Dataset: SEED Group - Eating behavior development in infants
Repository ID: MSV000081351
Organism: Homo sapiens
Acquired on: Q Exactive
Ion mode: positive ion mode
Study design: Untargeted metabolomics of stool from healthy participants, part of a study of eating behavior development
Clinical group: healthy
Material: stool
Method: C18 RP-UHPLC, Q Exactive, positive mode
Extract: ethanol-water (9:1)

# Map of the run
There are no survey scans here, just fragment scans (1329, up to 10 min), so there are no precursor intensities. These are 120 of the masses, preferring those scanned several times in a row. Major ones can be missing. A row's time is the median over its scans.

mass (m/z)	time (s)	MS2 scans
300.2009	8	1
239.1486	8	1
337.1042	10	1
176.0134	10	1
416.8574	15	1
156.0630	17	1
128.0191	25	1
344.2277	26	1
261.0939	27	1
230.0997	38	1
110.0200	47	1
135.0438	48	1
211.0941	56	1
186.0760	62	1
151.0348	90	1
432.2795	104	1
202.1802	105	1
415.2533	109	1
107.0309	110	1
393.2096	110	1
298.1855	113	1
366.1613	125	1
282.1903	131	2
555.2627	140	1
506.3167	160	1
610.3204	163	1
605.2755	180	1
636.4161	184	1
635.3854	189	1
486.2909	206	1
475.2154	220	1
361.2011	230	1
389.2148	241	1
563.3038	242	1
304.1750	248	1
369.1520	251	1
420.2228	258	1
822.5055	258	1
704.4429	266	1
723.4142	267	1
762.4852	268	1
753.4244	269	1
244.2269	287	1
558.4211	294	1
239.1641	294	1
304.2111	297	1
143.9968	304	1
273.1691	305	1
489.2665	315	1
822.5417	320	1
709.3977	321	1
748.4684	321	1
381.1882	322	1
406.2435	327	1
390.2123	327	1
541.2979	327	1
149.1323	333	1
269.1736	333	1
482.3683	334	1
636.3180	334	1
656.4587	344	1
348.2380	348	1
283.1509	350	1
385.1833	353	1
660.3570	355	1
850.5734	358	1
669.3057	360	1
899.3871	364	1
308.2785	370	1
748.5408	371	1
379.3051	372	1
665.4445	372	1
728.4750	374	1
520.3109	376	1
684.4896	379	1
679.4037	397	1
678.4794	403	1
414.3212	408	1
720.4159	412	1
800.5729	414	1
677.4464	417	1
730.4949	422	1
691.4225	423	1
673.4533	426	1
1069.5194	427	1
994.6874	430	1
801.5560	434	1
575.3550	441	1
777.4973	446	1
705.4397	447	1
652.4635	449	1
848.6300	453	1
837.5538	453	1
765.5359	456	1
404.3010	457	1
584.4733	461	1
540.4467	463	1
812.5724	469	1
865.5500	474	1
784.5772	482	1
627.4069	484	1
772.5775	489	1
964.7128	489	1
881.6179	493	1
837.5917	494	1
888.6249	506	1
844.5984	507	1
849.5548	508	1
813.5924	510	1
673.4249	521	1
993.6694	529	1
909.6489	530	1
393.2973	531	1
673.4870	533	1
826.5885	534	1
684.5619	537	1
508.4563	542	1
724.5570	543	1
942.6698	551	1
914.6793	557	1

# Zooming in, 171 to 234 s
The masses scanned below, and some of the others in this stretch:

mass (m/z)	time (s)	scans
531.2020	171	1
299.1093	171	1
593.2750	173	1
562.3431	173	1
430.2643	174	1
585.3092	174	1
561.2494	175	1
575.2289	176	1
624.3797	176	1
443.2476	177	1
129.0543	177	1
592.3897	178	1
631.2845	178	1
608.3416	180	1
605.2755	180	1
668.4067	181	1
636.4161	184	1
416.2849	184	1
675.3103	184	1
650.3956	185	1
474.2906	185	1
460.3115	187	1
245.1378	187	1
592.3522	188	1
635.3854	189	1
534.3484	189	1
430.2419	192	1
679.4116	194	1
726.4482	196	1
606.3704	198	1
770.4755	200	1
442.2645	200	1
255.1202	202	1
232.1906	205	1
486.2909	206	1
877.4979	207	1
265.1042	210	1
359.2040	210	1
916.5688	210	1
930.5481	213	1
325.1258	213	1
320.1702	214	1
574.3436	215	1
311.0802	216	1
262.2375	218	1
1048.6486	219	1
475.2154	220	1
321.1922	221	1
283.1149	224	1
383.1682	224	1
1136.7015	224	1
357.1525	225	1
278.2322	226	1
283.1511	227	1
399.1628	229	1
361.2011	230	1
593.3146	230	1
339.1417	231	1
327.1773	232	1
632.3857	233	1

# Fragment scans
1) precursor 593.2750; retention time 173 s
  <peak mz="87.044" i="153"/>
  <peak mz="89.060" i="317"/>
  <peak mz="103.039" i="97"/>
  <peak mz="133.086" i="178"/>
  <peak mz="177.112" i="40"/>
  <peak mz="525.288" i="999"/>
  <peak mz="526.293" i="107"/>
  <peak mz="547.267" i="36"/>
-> Low-mass fragments fit 103.039 C4H7O3+, 89.060 C4H9O2+, 87.044 C4H7O2+. Often a marker: 89.060 (polyethylene glycol unit); isomers are possible.

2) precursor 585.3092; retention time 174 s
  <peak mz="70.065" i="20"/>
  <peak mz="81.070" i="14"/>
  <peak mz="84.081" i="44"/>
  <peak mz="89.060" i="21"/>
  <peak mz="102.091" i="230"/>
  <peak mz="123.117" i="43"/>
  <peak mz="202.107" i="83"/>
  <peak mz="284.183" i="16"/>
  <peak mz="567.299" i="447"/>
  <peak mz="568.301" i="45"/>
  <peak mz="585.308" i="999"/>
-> Mass differences fit H2O to 567.299. Tentative composition C24H50NaO14+. Class: Organooxygen compounds. Another ion of the same compound would help confirm this.

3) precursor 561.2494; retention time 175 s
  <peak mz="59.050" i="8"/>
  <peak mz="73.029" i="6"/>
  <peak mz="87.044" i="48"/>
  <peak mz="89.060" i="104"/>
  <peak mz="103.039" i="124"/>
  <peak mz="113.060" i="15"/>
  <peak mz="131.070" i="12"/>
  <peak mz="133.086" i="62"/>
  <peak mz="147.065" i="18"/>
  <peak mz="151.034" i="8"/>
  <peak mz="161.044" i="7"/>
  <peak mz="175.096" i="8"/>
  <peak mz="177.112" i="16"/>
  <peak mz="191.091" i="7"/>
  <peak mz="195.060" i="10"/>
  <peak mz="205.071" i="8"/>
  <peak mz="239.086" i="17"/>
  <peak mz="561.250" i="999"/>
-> Low-mass fragments fit 131.070 C6H11O3+, 113.060 C6H9O2+, 103.039 C4H7O3+, 89.060 C4H9O2+, 87.044 C4H7O2+. Often a marker: 89.060 (polyethylene glycol unit); isomers are possible. Candidate ion formulas, none certain: C21H41N2O15+ 0.76; C33H37O8+ 0.21.

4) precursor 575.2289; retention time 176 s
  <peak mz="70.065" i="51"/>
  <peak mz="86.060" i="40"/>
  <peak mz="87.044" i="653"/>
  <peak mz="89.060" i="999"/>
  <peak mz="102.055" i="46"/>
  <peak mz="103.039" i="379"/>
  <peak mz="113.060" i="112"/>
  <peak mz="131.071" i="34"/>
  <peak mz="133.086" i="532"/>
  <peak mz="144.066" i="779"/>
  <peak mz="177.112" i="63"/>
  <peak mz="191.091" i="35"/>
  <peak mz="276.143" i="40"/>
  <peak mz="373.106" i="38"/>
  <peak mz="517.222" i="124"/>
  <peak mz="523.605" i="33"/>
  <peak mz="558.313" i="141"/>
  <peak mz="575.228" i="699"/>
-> Low-mass fragments fit 144.066 C6H10NO3+, 113.060 C6H9O2+, 103.039 C4H7O3+, 89.060 C4H9O2+, 87.044 C4H7O2+. Often a marker: 89.060 (polyethylene glycol unit); isomers are possible. Candidate ion formulas, none certain: C21H39N2O16+ 0.44.

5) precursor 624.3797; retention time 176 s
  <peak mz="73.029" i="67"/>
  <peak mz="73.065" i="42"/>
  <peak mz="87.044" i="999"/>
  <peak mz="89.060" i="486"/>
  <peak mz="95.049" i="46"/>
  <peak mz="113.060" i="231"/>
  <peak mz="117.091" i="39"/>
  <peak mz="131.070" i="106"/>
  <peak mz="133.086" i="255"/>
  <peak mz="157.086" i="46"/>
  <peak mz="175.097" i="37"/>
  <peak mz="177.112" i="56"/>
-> Tentative composition C26H58NO15+. Another ion of the same compound would help confirm this.

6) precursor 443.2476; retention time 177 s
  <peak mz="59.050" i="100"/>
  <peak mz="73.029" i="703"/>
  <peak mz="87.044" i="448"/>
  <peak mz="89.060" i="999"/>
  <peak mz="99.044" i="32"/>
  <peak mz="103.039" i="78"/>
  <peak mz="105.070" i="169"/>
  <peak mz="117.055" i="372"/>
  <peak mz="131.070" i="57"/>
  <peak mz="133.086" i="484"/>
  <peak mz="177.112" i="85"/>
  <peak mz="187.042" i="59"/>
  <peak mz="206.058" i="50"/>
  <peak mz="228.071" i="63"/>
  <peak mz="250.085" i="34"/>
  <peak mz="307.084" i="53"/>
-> Assigned product ions: 89.060 C4H9O2+, 73.029 C3H5O2+. C19H39O11+; most likely C19H38O11 as [M+H]+. No structure assigned.
Structure candidates for C19H38O11 [M+H]+, most likely first: O=COCCOCCOCCOCCOCCOCCOCCOCCOCCO (in silico) 17%; O=C(O)CCOCCOCCOCCOCCOCCOCCOCCOCCO 5%; something else 78%

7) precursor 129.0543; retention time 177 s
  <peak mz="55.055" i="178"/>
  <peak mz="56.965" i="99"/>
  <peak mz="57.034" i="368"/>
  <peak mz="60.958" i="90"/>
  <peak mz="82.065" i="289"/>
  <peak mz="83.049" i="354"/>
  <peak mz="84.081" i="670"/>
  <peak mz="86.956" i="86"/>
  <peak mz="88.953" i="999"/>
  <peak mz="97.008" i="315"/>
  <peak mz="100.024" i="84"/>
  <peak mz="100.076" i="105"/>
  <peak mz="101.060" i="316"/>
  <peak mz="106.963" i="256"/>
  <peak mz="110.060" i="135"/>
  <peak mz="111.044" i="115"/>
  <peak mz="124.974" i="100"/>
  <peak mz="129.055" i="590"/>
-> Mass differences fit H2O to 111.044, CO to 101.060, CH2O2 to 83.049, C2H2O3 to 55.055. Low-mass fragments fit 111.044 C6H7O2+, 101.060 C5H9O2+, 83.049 C5H7O+, 57.034 C3H5O+, 55.055 C4H7+.

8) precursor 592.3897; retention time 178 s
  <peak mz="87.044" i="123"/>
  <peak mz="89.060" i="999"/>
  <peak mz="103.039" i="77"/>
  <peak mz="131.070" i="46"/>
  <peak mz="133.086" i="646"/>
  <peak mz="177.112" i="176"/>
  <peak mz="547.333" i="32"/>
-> C26H58NO13+; most likely C26H54O13 as [M+NH4]+. No structure assigned. Class: Organooxygen compounds.
Structure candidates for C26H54O13 [M+NH4]+, most likely first: CCOCCOCCOCCOCCOCCOCCOCCOCCOCCOCCOCCOCCO 43%; OCCOCCOCCOCCOCCOCCCCOCCOCCOCCOCCOCCOCCO 5%; something else 52%

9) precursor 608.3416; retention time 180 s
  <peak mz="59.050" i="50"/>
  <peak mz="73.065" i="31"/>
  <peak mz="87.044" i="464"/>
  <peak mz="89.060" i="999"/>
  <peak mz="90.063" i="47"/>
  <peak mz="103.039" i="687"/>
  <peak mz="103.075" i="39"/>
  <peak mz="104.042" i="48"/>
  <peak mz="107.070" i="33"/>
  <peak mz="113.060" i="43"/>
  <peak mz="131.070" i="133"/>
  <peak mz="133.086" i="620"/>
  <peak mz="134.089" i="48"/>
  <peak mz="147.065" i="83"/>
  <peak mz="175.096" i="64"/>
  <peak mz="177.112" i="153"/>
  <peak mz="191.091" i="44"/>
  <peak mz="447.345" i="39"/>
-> Low-mass fragments fit 131.070 C6H11O3+, 103.039 C4H7O3+, 89.060 C4H9O2+, 87.044 C4H7O2+, 59.050 C3H7O+. Often a marker: 89.060 (polyethylene glycol unit); isomers are possible. Candidate ion formulas, none certain: C32H50NO10+ 0.45.

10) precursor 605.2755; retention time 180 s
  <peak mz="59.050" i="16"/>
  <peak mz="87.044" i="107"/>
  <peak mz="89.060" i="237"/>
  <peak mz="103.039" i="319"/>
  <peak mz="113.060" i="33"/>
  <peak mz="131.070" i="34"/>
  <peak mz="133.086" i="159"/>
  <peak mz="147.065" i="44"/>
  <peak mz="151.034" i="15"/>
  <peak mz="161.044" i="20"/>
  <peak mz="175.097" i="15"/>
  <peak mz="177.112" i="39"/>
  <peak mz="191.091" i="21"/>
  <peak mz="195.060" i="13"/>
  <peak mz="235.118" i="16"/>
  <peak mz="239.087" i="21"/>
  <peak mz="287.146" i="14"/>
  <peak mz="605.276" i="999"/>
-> Low-mass fragments fit 131.070 C6H11O3+, 113.060 C6H9O2+, 103.039 C4H7O3+, 89.060 C4H9O2+, 87.044 C4H7O2+. Often a marker: 89.060 (polyethylene glycol unit); isomers are possible. Candidate ion formulas, none certain: C23H45N2O16+ 0.35.

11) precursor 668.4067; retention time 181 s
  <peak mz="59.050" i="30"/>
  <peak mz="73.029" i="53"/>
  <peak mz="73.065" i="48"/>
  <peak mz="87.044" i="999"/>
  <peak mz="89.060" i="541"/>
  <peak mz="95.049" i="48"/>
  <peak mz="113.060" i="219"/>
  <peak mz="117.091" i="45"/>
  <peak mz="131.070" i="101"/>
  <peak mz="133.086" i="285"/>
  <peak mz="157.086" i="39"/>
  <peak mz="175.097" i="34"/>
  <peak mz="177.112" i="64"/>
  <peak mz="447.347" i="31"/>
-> Tentative composition C28H62NO16+. Another ion of the same compound would help confirm this.

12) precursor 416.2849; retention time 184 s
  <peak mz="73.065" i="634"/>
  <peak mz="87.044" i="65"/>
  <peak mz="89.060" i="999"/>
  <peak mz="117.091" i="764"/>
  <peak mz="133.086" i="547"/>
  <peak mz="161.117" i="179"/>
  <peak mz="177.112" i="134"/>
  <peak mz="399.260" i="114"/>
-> Mass differences fit NH3 to 399.260. Peaks explained: 117.091 C6H13O2+, 89.060 C4H9O2+, 73.065 C4H9O+. [M+NH4]+ of C18H38O9, probably 3,6,9,12,15,18,21,24-octaoxahexacosan-1-ol, CCOCCOCCOCCOCCOCCOCCOCCOCCO. Class: Organooxygen compounds.
Structure candidates for C18H38O9 [M+NH4]+, most likely first: 3,6,9,12,15,18,21,24-octaoxahexacosan-1-ol, CCOCCOCCOCCOCCOCCOCCOCCOCCO 74%; something else 26%

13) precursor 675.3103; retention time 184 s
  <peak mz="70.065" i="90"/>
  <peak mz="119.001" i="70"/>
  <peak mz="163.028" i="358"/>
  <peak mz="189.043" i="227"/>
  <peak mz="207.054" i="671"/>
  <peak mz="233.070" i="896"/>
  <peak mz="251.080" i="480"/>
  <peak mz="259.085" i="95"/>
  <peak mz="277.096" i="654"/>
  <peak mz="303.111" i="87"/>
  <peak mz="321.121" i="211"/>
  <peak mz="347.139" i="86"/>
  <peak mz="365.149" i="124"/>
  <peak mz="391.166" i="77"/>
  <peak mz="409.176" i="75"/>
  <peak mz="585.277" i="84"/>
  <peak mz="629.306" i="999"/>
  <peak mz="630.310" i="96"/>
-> Mass differences fit CH2O2 to 629.306. Low-mass fragments fit 70.065 C4H8N+.

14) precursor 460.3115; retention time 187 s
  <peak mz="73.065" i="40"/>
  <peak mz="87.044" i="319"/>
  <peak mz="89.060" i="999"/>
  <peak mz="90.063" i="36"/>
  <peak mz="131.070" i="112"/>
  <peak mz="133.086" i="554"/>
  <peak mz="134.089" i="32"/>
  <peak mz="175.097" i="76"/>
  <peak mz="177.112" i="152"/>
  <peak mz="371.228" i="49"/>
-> C20H46NO10+; most likely C20H42O10 as [M+NH4]+. No structure assigned. Class: Organooxygen compounds.
Structure candidates for C20H42O10 [M+NH4]+, most likely first: PEG-10EO, CCOCCOCCOCCOCCOCCOCCOCCOCCOCCO 49%; something else 51%

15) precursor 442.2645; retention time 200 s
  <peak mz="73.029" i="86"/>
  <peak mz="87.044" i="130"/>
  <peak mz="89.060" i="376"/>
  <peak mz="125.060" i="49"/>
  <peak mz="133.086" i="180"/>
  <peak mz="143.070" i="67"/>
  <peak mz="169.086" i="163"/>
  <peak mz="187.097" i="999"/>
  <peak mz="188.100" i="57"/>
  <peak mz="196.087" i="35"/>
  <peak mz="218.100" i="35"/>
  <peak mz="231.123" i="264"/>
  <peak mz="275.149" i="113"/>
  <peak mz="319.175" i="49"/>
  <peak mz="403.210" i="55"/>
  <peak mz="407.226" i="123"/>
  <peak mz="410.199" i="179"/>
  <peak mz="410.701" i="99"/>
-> Fragments: 231.123 C11H19O5+, 187.097 C9H15O4+, 169.086 C9H13O3+, 89.060 C4H9O2+. C19H40NO10+; most likely C19H36O10 as [M+NH4]+. No structure assigned.
Structure candidates for C19H36O10 [M+NH4]+, most likely first: O=C(O)CCCCCC(=O)OCCOCCOCCOCCOCCOCCO (in silico) 16%; something else 84%

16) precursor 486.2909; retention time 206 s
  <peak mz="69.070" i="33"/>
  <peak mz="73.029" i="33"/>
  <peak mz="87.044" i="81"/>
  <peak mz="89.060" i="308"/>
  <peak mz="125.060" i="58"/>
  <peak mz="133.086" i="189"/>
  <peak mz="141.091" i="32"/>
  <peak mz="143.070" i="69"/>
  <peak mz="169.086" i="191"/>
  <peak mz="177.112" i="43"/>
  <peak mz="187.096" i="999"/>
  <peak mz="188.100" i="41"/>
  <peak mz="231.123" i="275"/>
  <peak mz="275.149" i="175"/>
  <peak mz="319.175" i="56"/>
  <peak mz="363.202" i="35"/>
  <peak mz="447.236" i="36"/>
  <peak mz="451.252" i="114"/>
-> Peaks explained: 451.252 C21H39O10+, 231.123 C11H19O5+, 187.096 C9H15O4+, 169.086 C9H13O3+, 89.060 C4H9O2+, 87.044 C4H7O2+. C21H44NO11+; most likely C21H40O11 as [M+NH4]+. No structure assigned.
Structure candidates for C21H40O11 [M+NH4]+, most likely first: O=C(O)CCCCCC(=O)OCCOCCOCCOCCOCCOCCOCCO (in silico) 16%; something else 84%

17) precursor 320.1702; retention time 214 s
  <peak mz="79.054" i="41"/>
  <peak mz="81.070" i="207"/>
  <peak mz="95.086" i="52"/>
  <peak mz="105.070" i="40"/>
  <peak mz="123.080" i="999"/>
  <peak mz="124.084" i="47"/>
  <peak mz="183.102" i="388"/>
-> C14H26NO7+; most likely C14H22O7 as [M+NH4]+. No structure assigned.
Structure candidates for C14H22O7 [M+NH4]+, most likely first: (3,4-diacetyloxy-5,6-dimethyloxan-2-yl)methyl acetate, CC(=O)OCC1OC(C)C(C)C(OC(C)=O)C1OC(C)=O 10%; CC(=O)OCC1OC(C)C(OC(C)=O)C(OC(C)=O)C1C 3%; something else 87%

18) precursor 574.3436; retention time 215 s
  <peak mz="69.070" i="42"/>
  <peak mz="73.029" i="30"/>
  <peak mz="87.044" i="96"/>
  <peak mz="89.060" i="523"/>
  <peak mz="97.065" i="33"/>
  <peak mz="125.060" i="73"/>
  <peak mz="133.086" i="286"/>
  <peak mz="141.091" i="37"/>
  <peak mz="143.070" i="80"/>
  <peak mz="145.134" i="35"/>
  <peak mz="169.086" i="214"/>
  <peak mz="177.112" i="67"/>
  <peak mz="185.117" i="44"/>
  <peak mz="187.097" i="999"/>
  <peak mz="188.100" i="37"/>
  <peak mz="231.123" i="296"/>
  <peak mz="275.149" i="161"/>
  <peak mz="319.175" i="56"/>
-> Fragment formulas: 231.123 C11H19O5+, 187.097 C9H15O4+, 169.086 C9H13O3+, 89.060 C4H9O2+. C25H52NO13+; most likely C25H48O13 as [M+NH4]+. No structure assigned.
Structure candidates for C25H48O13 [M+NH4]+, most likely first: O=C(O)CCCCCC(=O)OCCOCCOCCOCCOCCOCCOCCOCCOCCO (in silico) 19%; something else 81%

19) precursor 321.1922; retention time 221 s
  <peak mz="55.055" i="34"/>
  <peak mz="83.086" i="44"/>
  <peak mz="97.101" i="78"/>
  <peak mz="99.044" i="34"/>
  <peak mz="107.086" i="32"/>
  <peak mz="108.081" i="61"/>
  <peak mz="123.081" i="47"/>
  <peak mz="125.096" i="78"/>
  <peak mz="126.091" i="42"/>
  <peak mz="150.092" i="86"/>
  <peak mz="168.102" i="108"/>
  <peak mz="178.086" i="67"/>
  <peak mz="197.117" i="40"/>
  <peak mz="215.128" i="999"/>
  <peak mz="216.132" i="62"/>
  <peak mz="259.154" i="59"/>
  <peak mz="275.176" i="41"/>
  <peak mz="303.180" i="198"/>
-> C15H29O7+; most likely C15H28O7 as [M+H]+. No structure assigned.
Structure candidates for C15H28O7 [M+H]+, most likely first: O=C(O)CCCCCCCC(=O)OCCOCCOCCO (in silico) 12%; O=C(CCCCCCCC(=O)OCCOCCO)OCCO (in silico) 8%; something else 80%

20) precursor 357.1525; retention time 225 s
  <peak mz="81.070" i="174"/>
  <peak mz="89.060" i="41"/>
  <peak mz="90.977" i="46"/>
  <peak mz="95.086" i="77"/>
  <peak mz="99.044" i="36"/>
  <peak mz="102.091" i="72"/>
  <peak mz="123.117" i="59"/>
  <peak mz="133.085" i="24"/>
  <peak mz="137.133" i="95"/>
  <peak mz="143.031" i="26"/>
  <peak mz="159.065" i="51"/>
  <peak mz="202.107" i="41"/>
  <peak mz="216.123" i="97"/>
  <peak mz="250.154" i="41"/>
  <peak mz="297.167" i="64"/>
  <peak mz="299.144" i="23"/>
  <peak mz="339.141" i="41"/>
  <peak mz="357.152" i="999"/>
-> Mass differences fit H2O to 339.141. Tentative composition C15H26NaO8+. Another ion of the same compound would help confirm this.

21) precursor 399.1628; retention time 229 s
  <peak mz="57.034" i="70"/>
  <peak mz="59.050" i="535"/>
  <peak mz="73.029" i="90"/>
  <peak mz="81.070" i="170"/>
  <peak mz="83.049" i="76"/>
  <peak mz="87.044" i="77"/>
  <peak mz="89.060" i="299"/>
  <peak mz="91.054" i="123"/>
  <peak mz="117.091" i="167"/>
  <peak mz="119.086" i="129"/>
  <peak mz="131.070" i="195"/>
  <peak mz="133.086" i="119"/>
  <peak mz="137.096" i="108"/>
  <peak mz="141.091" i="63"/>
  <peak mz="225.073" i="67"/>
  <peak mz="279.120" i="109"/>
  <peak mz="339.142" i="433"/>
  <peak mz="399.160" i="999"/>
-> Mass differences fit C2H4O2 to 339.142. Low-mass fragments fit 131.070 C6H11O3+, 117.091 C6H13O2+, 89.060 C4H9O2+, 81.070 C6H9+, 59.050 C3H7O+. Often a marker: 89.060 (polyethylene glycol unit); isomers are possible. Candidate ion formulas, none certain: C17H28NaO9+ 0.37.

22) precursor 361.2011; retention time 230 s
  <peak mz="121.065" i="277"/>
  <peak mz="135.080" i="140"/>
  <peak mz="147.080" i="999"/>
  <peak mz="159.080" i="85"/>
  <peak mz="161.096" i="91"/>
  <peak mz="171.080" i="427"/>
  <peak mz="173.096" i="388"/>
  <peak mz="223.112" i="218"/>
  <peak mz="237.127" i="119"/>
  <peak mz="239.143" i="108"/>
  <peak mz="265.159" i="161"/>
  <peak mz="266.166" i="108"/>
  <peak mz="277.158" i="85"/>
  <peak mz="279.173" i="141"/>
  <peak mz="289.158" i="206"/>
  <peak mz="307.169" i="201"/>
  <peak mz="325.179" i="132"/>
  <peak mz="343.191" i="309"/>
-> C21H29O5+; most likely C21H28O5 as [M+H]+. No structure assigned. Class: Steroids and steroid derivatives.
Structure candidates for C21H28O5 [M+H]+, most likely first: prednisolone, CC12C=CC(=O)C=C1CCC1C2C(O)CC2(C)C1CCC2(O)C(=O)CO 23%; CC12C=CC(=O)C=C1C(O)CC1C2CCC2(C)C1CCC2(O)C(=O)CO 4%; CC12C=CC(=O)C=C1CCC1C2CCC2(C)C(O)(C(=O)CO)CCC12O 3%; something else 70%

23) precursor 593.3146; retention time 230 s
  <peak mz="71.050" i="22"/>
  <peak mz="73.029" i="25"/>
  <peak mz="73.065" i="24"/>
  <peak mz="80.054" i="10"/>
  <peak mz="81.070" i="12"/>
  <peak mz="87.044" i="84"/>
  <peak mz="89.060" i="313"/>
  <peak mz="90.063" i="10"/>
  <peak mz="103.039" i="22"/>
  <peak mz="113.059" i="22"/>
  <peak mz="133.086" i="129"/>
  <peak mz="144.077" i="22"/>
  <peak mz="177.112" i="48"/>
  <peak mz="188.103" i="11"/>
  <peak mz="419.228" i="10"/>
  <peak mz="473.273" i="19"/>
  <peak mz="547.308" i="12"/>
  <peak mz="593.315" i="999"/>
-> C26H50NaO13+; most likely C26H50O13 as [M+Na]+. No structure assigned. Another ion of the same compound would help confirm this.

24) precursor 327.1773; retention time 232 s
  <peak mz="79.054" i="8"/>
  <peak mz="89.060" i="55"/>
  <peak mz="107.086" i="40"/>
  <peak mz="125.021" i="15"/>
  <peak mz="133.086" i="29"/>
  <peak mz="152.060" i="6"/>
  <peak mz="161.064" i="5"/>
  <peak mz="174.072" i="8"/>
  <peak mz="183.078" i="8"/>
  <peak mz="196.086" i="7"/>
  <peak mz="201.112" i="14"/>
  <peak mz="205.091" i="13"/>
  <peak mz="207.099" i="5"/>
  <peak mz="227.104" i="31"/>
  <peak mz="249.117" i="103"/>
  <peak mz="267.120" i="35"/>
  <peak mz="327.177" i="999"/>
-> C15H28NaO6+; most likely C15H28O6 as [M+Na]+. No structure assigned. This scan alone may not settle the call.

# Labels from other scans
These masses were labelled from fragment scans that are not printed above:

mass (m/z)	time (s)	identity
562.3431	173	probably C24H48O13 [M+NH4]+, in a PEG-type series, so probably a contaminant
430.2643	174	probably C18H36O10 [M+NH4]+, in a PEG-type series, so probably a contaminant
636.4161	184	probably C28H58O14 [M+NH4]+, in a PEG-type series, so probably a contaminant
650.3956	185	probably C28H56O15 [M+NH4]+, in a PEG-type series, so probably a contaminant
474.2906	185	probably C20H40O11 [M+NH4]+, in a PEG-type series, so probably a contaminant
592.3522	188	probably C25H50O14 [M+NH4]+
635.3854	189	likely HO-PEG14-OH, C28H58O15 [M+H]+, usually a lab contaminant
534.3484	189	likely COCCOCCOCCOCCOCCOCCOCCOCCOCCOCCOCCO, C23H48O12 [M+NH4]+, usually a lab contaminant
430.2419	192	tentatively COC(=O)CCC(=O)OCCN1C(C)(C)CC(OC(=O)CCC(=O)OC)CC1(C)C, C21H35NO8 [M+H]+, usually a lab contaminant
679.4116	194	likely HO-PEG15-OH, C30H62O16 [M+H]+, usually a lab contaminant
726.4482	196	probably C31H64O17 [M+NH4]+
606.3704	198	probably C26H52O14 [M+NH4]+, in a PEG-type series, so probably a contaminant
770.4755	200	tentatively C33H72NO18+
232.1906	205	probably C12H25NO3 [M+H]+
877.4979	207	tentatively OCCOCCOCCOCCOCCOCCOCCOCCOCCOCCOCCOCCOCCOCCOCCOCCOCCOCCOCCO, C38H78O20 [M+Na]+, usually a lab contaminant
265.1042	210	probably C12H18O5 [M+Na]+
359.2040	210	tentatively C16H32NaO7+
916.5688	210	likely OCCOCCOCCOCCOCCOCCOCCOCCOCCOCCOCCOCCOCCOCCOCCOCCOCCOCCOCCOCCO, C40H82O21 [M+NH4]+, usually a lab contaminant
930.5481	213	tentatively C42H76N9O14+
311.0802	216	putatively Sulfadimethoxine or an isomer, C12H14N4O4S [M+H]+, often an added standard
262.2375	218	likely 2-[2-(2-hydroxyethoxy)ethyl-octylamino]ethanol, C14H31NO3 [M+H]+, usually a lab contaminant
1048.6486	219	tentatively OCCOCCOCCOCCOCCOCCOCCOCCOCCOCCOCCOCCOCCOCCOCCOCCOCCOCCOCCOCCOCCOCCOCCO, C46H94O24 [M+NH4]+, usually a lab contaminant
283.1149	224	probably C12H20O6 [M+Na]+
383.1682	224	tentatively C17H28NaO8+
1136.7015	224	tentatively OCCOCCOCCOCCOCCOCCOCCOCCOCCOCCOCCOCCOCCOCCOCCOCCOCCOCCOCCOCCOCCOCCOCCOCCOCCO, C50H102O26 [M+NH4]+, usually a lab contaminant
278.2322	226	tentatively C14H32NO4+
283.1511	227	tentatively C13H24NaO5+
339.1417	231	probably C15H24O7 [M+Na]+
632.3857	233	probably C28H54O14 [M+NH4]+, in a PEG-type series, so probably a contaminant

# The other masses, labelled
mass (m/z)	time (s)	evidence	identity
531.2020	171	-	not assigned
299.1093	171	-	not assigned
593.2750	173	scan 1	not assigned
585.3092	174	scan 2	tentatively C24H50NaO14+
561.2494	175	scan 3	not assigned
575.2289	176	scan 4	not assigned
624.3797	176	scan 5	tentatively C26H58NO15+
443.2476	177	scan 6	probably C19H38O11 [M+H]+
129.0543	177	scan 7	not assigned
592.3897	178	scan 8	probably C26H54O13 [M+NH4]+, in a PEG-type series, so probably a contaminant
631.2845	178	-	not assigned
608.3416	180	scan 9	not assigned
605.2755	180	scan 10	not assigned
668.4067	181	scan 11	tentatively C28H62NO16+
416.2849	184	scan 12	likely 3,6,9,12,15,18,21,24-octaoxahexacosan-1-ol, C18H38O9 [M+NH4]+, usually a lab contaminant
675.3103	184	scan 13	not assigned
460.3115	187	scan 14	probably C20H42O10 [M+NH4]+
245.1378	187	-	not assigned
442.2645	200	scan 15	probably C19H36O10 [M+NH4]+
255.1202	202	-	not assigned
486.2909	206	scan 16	probably C21H40O11 [M+NH4]+
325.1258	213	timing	probably [M+Na]+ of the molecule that gives 320.1702 (C14H22O7)
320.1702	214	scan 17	probably C14H22O7 [M+NH4]+
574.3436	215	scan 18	probably C25H48O13 [M+NH4]+
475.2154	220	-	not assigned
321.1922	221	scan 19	probably C15H28O7 [M+H]+
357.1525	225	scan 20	tentatively C15H26NaO8+
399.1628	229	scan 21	not assigned
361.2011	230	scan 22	probably C21H28O5 [M+H]+
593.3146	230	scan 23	probably C26H50O13 [M+Na]+
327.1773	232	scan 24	probably C15H28O6 [M+Na]+

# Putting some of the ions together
- At 214 s, 2 masses probably come from one molecule, C14H22O7: 320.1702 [M+NH4]+ and 325.1258 [M+Na]+.